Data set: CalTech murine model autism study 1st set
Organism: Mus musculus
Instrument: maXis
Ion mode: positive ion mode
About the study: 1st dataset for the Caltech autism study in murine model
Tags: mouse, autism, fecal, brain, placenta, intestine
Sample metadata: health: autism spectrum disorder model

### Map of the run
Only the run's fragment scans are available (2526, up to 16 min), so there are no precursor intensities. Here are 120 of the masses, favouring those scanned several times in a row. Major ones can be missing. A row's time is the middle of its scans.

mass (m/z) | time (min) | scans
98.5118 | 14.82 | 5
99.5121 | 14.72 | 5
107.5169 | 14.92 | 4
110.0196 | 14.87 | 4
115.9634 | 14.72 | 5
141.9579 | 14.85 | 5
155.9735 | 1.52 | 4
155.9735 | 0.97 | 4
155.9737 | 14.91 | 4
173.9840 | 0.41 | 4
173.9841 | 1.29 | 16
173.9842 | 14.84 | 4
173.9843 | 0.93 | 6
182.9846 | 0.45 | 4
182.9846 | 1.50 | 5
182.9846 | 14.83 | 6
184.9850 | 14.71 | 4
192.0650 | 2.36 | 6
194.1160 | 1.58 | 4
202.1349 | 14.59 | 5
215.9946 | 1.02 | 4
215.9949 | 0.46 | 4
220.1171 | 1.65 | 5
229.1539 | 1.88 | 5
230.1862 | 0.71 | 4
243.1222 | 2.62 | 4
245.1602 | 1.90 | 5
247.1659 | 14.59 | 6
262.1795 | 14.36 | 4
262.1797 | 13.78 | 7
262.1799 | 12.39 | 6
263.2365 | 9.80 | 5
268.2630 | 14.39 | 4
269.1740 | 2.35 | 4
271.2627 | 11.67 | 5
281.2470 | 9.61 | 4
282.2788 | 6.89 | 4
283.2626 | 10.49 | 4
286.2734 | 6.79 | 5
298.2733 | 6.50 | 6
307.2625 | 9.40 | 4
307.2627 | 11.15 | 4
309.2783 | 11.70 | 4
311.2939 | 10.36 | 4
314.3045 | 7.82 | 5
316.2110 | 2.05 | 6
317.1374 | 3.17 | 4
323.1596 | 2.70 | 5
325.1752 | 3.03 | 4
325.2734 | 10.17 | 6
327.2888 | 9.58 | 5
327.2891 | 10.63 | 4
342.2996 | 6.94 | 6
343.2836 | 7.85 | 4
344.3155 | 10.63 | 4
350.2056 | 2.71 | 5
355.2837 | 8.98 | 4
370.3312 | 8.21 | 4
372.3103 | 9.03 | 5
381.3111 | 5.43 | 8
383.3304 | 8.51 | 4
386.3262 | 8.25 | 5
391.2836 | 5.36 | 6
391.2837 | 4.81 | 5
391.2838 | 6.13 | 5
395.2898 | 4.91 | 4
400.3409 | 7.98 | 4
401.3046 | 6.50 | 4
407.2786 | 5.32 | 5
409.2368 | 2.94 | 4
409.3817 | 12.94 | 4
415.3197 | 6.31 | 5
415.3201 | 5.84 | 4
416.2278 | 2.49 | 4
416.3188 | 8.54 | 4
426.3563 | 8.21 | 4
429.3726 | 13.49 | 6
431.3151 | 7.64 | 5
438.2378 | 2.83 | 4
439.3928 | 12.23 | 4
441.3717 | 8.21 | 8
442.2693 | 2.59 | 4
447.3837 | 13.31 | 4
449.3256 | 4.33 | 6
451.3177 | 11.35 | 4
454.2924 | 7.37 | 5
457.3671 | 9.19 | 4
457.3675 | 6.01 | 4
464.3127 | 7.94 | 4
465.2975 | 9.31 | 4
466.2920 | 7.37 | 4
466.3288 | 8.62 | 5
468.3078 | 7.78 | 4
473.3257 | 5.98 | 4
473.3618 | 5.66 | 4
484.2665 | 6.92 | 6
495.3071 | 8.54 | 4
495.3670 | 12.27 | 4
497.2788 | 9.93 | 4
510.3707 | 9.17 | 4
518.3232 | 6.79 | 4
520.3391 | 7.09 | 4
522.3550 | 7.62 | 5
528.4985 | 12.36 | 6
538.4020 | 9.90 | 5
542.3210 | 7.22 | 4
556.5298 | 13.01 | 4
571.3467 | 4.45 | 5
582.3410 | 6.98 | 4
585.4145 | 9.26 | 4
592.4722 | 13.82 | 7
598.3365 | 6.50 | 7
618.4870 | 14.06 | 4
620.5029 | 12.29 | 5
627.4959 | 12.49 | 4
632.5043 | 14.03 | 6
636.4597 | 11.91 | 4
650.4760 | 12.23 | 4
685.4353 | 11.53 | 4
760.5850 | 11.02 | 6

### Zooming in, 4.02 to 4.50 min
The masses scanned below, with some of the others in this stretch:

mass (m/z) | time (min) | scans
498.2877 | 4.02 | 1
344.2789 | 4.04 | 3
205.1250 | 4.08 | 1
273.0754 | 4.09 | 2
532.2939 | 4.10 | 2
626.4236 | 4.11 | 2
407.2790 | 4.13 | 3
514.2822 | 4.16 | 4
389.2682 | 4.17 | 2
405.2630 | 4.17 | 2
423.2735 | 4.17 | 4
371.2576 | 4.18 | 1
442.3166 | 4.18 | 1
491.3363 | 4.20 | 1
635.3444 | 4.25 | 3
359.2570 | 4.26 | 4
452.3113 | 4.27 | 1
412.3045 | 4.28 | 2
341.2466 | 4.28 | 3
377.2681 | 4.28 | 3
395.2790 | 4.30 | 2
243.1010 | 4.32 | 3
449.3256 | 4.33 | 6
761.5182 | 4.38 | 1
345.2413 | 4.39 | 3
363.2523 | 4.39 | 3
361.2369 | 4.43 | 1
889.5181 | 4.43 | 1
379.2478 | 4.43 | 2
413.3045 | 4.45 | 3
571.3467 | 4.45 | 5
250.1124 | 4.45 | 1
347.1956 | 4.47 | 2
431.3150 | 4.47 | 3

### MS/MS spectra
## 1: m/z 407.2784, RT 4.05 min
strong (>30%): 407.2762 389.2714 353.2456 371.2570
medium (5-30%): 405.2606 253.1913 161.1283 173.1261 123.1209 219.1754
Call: Ion C24H39O5+, likely [M+H]+ of C24H38O5; structure open.

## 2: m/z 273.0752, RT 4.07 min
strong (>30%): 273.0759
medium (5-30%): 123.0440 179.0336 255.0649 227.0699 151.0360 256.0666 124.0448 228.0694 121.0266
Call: The ion is C15H13O5+.

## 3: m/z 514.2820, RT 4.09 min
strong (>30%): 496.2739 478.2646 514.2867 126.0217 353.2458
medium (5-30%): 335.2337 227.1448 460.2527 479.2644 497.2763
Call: Ion C26H44NO7S+, likely [M+H]+ of C26H43NO7S; structure open. Estimated probability 0.81. Likely class: Steroids and steroid derivatives.
Ranked candidates for C26H43NO7S [M+H]+:
11% CC(CCC(=O)NCCS(=O)(=O)O)C1CCC2C3C(=O)C(O)C4CC(O)CCC4(C)C3CCC12C (in silico)
9% 7-oxo-taurodeoxycholate, CC(CCC(=O)NCCS(=O)(=O)O)C1CCC2C3C(=O)CC4CC(O)CCC4(C)C3CC(O)C12C
80% something else
Fragment ions:
514.2867: precursor
496.2739: C26H42NO6S+ (H2O lost)
460.2527: C26H38NO4S+ (3 H2O lost)
353.2458: C24H33O2+
227.1448: C13H23OS+
126.0217: C2H8NO3S+

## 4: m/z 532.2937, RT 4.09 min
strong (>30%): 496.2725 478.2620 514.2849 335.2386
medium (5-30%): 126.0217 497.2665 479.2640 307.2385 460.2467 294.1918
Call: Ion C26H46NO8S+, likely [M+H]+ of C26H45NO8S; structure open. Estimated probability 0.92. Likely class: Steroids and steroid derivatives.
Ranked candidates for C26H45NO8S [M+H]+:
5% CC(CC(O)C(=O)NCCS(=O)(=O)O)C1CC(O)C2C3C(O)CC4CC(O)CCC4(C)C3CCC12C
4% CC(CC(O)C(=O)NCCS(=O)(=O)O)C1CCC2C3C(O)C(O)C4CC(O)CCC4(C)C3CCC12C (in silico)
4% CCC12CCC(O)CC1C(O)C(O)C1C3CCC(C(C)CCC(=O)NCCS(=O)(=O)O)C3C(O)CC12
3% CC(CCC(=O)NCCS(=O)(=O)O)C1CCC2C3C(O)CC4C(O)C(O)CCC4(C)C3CC(O)C12C
84% something else
Fragment ions:
514.2849: C26H44NO7S+ (H2O lost)
496.2725: C26H42NO6S+ (2 H2O lost)
478.2620: C26H40NO5S+ (3 H2O lost)
460.2467: C23H40O7S+•
335.2386: C21H35OS+
294.1918: C13H28NO6+
126.0217: C2H8NO3S+

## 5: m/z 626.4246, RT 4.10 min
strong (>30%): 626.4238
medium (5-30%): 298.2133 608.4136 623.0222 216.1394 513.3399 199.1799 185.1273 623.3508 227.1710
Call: Precursor loses H2O to 608.4136.

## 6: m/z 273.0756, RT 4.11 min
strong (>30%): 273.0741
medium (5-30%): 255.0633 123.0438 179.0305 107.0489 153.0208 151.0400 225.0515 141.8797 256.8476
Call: The ion is C15H13O5+.

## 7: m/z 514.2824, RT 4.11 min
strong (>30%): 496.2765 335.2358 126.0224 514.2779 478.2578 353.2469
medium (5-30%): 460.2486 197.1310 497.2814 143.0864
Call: Appears at about the same time as scan 4, and together they fit one molecule, C26H45NO8S, as [M+H]+ there and [M+H-H2O]+ here. So this ion is probably C26H44NO7S+.

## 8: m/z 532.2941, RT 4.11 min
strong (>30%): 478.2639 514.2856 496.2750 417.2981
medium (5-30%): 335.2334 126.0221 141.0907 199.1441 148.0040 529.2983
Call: Tentative composition C26H46NO8S+. Another ion of the same compound would help confirm this.

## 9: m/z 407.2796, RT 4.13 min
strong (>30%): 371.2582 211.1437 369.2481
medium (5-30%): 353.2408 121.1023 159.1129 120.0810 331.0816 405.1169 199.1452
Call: Precursor loses 2 H2O to 371.2582. Fragments with one fitting formula: 120.0810 C8H10N+. Often a marker: 120.0810 (phenylalanine immonium); isomers are possible.

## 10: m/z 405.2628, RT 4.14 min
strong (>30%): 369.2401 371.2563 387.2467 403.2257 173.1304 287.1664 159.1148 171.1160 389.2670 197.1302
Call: Ion C24H37O5+, likely [M+H]+ of C24H36O5; structure open.

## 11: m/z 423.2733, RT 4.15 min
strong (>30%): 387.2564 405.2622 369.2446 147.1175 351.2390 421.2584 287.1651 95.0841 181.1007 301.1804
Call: The ion is C24H39O6+.

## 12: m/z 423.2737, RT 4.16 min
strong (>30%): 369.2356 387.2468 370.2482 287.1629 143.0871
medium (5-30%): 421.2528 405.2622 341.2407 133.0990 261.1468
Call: The ion is C24H39O6+. Some main peaks are unassigned, so the spectrum may be mixed.

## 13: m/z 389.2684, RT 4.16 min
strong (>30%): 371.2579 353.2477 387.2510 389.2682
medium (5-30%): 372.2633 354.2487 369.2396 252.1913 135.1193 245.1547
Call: The ion is C24H37O4+. Estimated probability 1.00. Likely class: Steroids and steroid derivatives.
Ranked candidates:
4% 3beta-Hydroxy-11-oxo-5beta-chol-8-en-24-oic Acid, CC(CCC(=O)O)C1CCC2C3=C(C(=O)CC21C)C1(C)CCC(O)CC1CC3 as [M+H]+
4% 3,12-Diketocholanic acid, CC(CCC(=O)O)C1CCC2C3CCC4CC(=O)CCC4(C)C3CC(=O)C12C as [M+H]+
3% 3beta,7alpha,12alpha-Trihydroxychol-5-en-24-oic Acid, CC(CCC(=O)O)C1CCC2C3C(O)C=C4CC(O)CCC4(C)C3CC(O)C12C as [M+H-H2O]+
89% something else
Fragment ions:
389.2682: precursor
371.2579: C24H35O3+ (H2O lost)
353.2477: C24H33O2+ (2 H2O lost)

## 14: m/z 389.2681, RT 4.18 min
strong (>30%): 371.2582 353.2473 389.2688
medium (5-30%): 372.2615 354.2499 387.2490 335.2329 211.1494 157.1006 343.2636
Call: The ion is C24H37O4+. Estimated probability 1.00.
Ranked candidates:
4% 3beta-Hydroxy-11-oxo-5beta-chol-8-en-24-oic Acid, CC(CCC(=O)O)C1CCC2C3=C(C(=O)CC21C)C1(C)CCC(O)CC1CC3 as [M+H]+
4% 3,12-Diketocholanic acid, CC(CCC(=O)O)C1CCC2C3CCC4CC(=O)CCC4(C)C3CC(=O)C12C as [M+H]+
3% 3beta,7alpha,12alpha-Trihydroxychol-5-en-24-oic Acid, CC(CCC(=O)O)C1CCC2C3C(O)C=C4CC(O)CCC4(C)C3CC(O)C12C as [M+H-H2O]+
89% something else
Fragment ions:
389.2688: precursor
371.2582: C24H35O3+ (H2O lost)
353.2473: C24H33O2+ (2 H2O lost)
343.2636: C23H35O2+ (CH2O2 lost)
157.1006: C12H13+

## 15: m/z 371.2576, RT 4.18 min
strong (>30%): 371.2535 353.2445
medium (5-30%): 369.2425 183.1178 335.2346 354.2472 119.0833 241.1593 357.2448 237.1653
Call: Not annotated.

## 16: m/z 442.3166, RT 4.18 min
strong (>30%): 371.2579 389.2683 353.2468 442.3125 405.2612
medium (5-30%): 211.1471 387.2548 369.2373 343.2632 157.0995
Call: Ion C24H44NO6+, likely [M+NH4]+ of C24H40O6; structure open. Estimated probability 0.77. Likely class: Steroids and steroid derivatives.
Ranked candidates for C24H40O6 [M+NH4]+:
14% CC(CCC(=O)O)C1CCC2C3C(O)CC4CCC(O)C(O)C4(C)C3CC(O)C12C
8% CC(CCC(=O)O)C1CCC2C3C(O)CC4C(O)CC(O)CC4(C)C3CC(O)C12C
7% CC(CCC(=O)O)C1CCC2C3C(O)CC4(O)CC(O)CCC4(C)C3CC(O)C12C
5% CC(CCC(=O)O)C1CCC2C3C(O)CC4CCCC(O)(O)C4(C)C3CC(O)C12C
66% something else
Fragment ions:
442.3125: precursor
389.2683: C24H37O4+ (2 H2O + NH3 lost)
371.2579: C24H35O3+
353.2468: C24H33O2+
343.2632: C23H35O2+
211.1471: C16H19+

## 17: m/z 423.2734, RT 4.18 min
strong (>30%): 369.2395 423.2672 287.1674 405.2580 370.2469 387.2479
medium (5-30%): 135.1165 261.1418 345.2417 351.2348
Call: Fragments with one fitting formula: 135.1165 C10H15+.

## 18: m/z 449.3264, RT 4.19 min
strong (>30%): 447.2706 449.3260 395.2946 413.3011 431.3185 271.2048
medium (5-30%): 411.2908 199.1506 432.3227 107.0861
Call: The ion is C27H45O5+.

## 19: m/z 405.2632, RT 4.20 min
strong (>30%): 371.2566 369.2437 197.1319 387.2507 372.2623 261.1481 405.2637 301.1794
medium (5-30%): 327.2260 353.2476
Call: The ion is C24H37O5+.

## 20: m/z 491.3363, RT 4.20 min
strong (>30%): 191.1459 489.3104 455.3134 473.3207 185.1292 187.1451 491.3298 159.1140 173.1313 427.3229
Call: The ion is C29H47O6+. Some main peaks are unassigned, so the spectrum may be mixed.

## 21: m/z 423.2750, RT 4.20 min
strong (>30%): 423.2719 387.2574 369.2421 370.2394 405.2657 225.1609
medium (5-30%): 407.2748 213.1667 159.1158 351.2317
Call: Tentative composition C24H39O6+.

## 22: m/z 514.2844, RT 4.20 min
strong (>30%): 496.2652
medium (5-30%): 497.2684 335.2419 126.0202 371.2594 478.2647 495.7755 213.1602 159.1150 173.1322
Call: Elutes with scan 4, and the two masses fit one molecule, C26H45NO8S, as [M+H]+ there and [M+H-H2O]+ here. The ion is then C26H44NO7S+.

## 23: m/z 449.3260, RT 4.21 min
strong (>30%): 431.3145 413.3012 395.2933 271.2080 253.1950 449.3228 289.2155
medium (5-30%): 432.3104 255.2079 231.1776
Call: The ion is C27H45O5+.

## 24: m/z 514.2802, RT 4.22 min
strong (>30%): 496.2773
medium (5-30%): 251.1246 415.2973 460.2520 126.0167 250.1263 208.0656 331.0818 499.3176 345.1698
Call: Appears at about the same time as scan 4, and together they fit one molecule, C26H45NO8S, as [M+H]+ there and [M+H-H2O]+ here. That would make the ion C26H44NO7S+.

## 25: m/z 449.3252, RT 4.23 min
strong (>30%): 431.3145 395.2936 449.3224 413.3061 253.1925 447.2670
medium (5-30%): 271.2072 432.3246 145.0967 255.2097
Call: The ion is C27H45O5+.

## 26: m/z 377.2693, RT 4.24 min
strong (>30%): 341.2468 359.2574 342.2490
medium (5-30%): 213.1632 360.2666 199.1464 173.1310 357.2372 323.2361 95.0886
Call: Ion C23H37O4+, likely [M+H]+ of C23H36O4; structure open. Estimated probability 0.80.
Fragment ions:
360.2666: C23H36O3+•
359.2574: C23H35O3+ (H2O lost)
341.2468: C23H33O2+ (2 H2O lost)
323.2361: C23H31O+ (3 H2O lost)
213.1632: C16H21+

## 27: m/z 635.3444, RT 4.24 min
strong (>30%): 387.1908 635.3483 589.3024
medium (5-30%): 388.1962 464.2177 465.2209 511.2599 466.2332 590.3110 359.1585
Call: Precursor loses C2H6O to 589.3024.

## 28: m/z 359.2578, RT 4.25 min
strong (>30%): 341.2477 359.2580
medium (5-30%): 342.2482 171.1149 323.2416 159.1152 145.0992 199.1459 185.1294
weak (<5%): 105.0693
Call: Elutes with scan 26, and the two masses fit one molecule, C23H36O4, as [M+H]+ there and [M+H-H2O]+ here. That would make the ion C23H35O3+.
Ranked candidates for C23H38O5 [M+H-2H2O]+:
12% Norcholic acid, CC(CC(=O)O)C1CCC2C3C(O)CC4CC(O)CCC4(C)C3CC(O)C12C
88% something else
Fragment ions:
359.2580: precursor
341.2477: C23H33O2+ (H2O lost)
105.0693: C8H9+

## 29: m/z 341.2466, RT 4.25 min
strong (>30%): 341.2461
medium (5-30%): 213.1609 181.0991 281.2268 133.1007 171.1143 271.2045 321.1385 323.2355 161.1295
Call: Appears at about the same time as scan 26, and together they fit one molecule, C23H36O4, as [M+H]+ there and [M+H-2H2O]+ here. The ion is then C23H33O2+.

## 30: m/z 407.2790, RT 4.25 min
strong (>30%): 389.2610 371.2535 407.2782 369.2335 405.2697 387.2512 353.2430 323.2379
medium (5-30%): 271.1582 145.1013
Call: Appears at about the same time as scan 16, and the two masses fit one molecule, C24H40O6, as [M+NH4]+ there and [M+H-H2O]+ here. So this ion is probably C24H39O5+.

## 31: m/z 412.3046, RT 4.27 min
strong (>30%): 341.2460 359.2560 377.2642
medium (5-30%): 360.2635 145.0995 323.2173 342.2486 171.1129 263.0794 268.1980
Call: The ion is C23H42NO5+. Estimated probability 0.98.
Ranked candidates for C23H38O5 [M+NH4]+:
21% Norcholic acid, CC(CC(=O)O)C1CCC2C3C(O)CC4CC(O)CCC4(C)C3CC(O)C12C
3% CC(CCC(=O)O)C1CCC2C1C(O)CC1C2C(O)CC2CC(O)CCC21C
3% CC12CCC(O)CC1CC(O)C1C2CC(O)C2(C)C(CCCC(=O)O)CCC12
73% something else
Fragment ions:
360.2635: C23H36O3+•
359.2560: C23H35O3+ (2 H2O + NH3 lost)
341.2460: C23H33O2+

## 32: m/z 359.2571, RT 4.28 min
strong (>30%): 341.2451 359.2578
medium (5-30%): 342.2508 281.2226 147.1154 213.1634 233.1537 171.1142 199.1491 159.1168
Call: Elutes with scan 26, and together they fit one molecule, C23H36O4, as [M+H]+ there and [M+H-H2O]+ here. That would make the ion C23H35O3+.
Fragment ions:
359.2578: precursor
341.2451: C23H33O2+ (H2O lost)
233.1537: C15H21O2+
213.1634: C16H21+
159.1168: C12H15+

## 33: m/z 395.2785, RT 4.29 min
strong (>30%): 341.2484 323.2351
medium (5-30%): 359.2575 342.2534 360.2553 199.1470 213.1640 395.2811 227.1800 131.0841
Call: Ion C23H39O5+, likely [M+H]+ of C23H38O5; structure open. Estimated probability 0.75. Likely class: Steroids and steroid derivatives.
Fragment ions:
395.2811: precursor
359.2575: C23H35O3+ (2 H2O lost)
341.2484: C23H33O2+ (3 H2O lost)
323.2351: C23H31O+
213.1640: C16H21+
199.1470: C15H19+

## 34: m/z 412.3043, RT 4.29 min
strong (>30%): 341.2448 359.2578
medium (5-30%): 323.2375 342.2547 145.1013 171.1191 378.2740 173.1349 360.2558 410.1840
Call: [M+NH4]+ of C23H38O5; a weak lead is Norcholic acid, CC(CC(=O)O)C1CCC2C3C(O)CC4CC(O)CCC4(C)C3CC(O)C12C or something close to it. Estimated probability 0.58. Likely class: Steroids and steroid derivatives.
Ranked candidates for C23H38O5 [M+NH4]+:
32% Norcholic acid, CC(CC(=O)O)C1CCC2C3C(O)CC4CC(O)CCC4(C)C3CC(O)C12C
7% CC(CCC(=O)O)C1CCC2C3C(O)CC4CC(O)CCC4C3CC(O)C12C
6% Noravicholic acid, CC(CC(=O)O)C1C(O)CC2C3C(O)CC4CC(O)CCC4(C)C3CCC21C
5% CC(CCC(=O)O)C1C(O)CC2C1CCC1C2C(O)CC2CC(O)CCC21C
4% CC12CCC(O)CC1CC(O)C1C2CC(O)C2(C)C(CCCC(=O)O)CCC12
46% something else
Fragment ions:
378.2740: C23H38O4+•
359.2578: C23H35O3+ (2 H2O + NH3 lost)
342.2547: C23H34O2+•
341.2448: C23H33O2+
323.2375: C23H31O+
145.1013: C11H13+

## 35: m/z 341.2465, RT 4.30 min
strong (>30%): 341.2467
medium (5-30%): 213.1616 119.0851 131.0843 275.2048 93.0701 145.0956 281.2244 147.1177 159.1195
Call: Elutes with scan 26, and together they fit one molecule, C23H36O4, as [M+H]+ there and [M+H-2H2O]+ here. That would make the ion C23H33O2+.

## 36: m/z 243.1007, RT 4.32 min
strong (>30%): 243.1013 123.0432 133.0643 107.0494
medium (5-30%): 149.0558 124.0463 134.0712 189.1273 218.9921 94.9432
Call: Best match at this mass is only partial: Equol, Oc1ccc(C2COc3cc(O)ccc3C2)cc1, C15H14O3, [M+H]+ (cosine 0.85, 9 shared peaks). Tentative formulas, best first: C15H15O3+ 0.83. If C15H15O3+: assigned product ions: 133.0643 C9H9O+, 123.0432 C7H7O2+, 107.0494 C7H7O+.

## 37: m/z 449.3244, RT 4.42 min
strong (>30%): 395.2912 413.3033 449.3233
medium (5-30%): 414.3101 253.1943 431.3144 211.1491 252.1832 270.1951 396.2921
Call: The ion is C27H45O5+. This scan alone may not settle the call.

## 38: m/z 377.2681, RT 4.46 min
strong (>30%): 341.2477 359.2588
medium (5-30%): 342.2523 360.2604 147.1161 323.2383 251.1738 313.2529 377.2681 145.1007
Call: Appears at about the same time as scan 34, and together they fit one molecule, C23H38O5, as [M+NH4]+ there and [M+H-H2O]+ here. So this ion is probably C23H37O4+.
Fragment ions:
377.2681: precursor
359.2588: C23H35O3+ (H2O lost)
341.2477: C23H33O2+ (2 H2O lost)
313.2529: C22H33O+ (CH2O2 + H2O lost)
147.1161: C11H15+
145.1007: C11H13+

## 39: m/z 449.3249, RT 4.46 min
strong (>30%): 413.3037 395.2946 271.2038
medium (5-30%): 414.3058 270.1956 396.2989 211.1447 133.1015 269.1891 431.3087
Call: The ion is C27H45O5+. Estimated probability 0.99. Likely class: Steroids and steroid derivatives.
Fragment ions:
413.3037: C27H41O3+ (2 H2O lost)
395.2946: C27H39O2+ (3 H2O lost)
271.2038: C19H27O+
133.1015: C10H13+

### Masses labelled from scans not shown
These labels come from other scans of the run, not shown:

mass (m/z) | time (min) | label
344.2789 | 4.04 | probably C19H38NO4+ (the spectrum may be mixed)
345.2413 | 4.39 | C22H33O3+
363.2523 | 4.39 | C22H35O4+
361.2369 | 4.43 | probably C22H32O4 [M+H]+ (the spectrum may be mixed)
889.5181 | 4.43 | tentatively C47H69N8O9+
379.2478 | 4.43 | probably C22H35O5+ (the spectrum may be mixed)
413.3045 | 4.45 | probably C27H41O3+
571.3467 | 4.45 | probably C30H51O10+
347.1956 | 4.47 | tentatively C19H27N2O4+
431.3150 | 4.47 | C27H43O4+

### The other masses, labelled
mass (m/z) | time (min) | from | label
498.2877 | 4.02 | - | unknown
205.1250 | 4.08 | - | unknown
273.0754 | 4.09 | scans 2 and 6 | probably C15H13O5+
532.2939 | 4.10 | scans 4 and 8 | probably C26H45NO8S [M+H]+
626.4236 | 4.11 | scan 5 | unknown
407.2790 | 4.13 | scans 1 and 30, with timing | probably [M+H-H2O]+ of the molecule that gives 442.3166 (C24H40O6)
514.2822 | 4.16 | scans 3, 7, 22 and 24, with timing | probably [M+H-H2O]+ of the molecule that gives 532.2939 (C26H45NO8S)
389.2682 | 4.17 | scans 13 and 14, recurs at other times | C24H37O4+ (perhaps background, or a peak's tail)
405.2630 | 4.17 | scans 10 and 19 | probably C24H36O5 [M+H]+
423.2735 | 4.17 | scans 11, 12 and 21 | probably C24H39O6+
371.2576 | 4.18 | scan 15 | unknown
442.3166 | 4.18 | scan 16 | probably C24H40O6 [M+NH4]+
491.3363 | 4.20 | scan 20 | probably C29H47O6+ (the spectrum may be mixed)
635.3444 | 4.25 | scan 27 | unknown
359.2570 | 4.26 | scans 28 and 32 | probably C23H34O3 [M+H]+
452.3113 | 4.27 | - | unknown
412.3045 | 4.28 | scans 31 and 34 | tentatively Norcholic acid or an isomer, C23H38O5 [M+NH4]+
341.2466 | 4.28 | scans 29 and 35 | tentatively C23H33O2+
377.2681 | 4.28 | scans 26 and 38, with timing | probably [M+H-H2O]+ of the molecule that gives 412.3045 (tentatively Norcholic acid or an isomer)
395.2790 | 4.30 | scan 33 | probably C23H38O5 [M+H]+
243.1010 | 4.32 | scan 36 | unknown
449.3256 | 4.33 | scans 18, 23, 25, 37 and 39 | probably C27H45O5+
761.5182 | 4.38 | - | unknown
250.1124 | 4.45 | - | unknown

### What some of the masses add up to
- At 4.10 min, 2 masses probably come from one molecule, C26H45NO8S: 532.2939 [M+H]+ and 514.2822 [M+H-H2O]+.
- At 4.18 min, 2 masses probably come from one molecule, C24H40O6: 442.3166 [M+NH4]+ and 407.2790 [M+H-H2O]+.
- At 4.28 min, 2 masses probably come from one molecule, tentatively Norcholic acid or an isomer (C23H38O5): 412.3045 [M+NH4]+ and 377.2681 [M+H-H2O]+.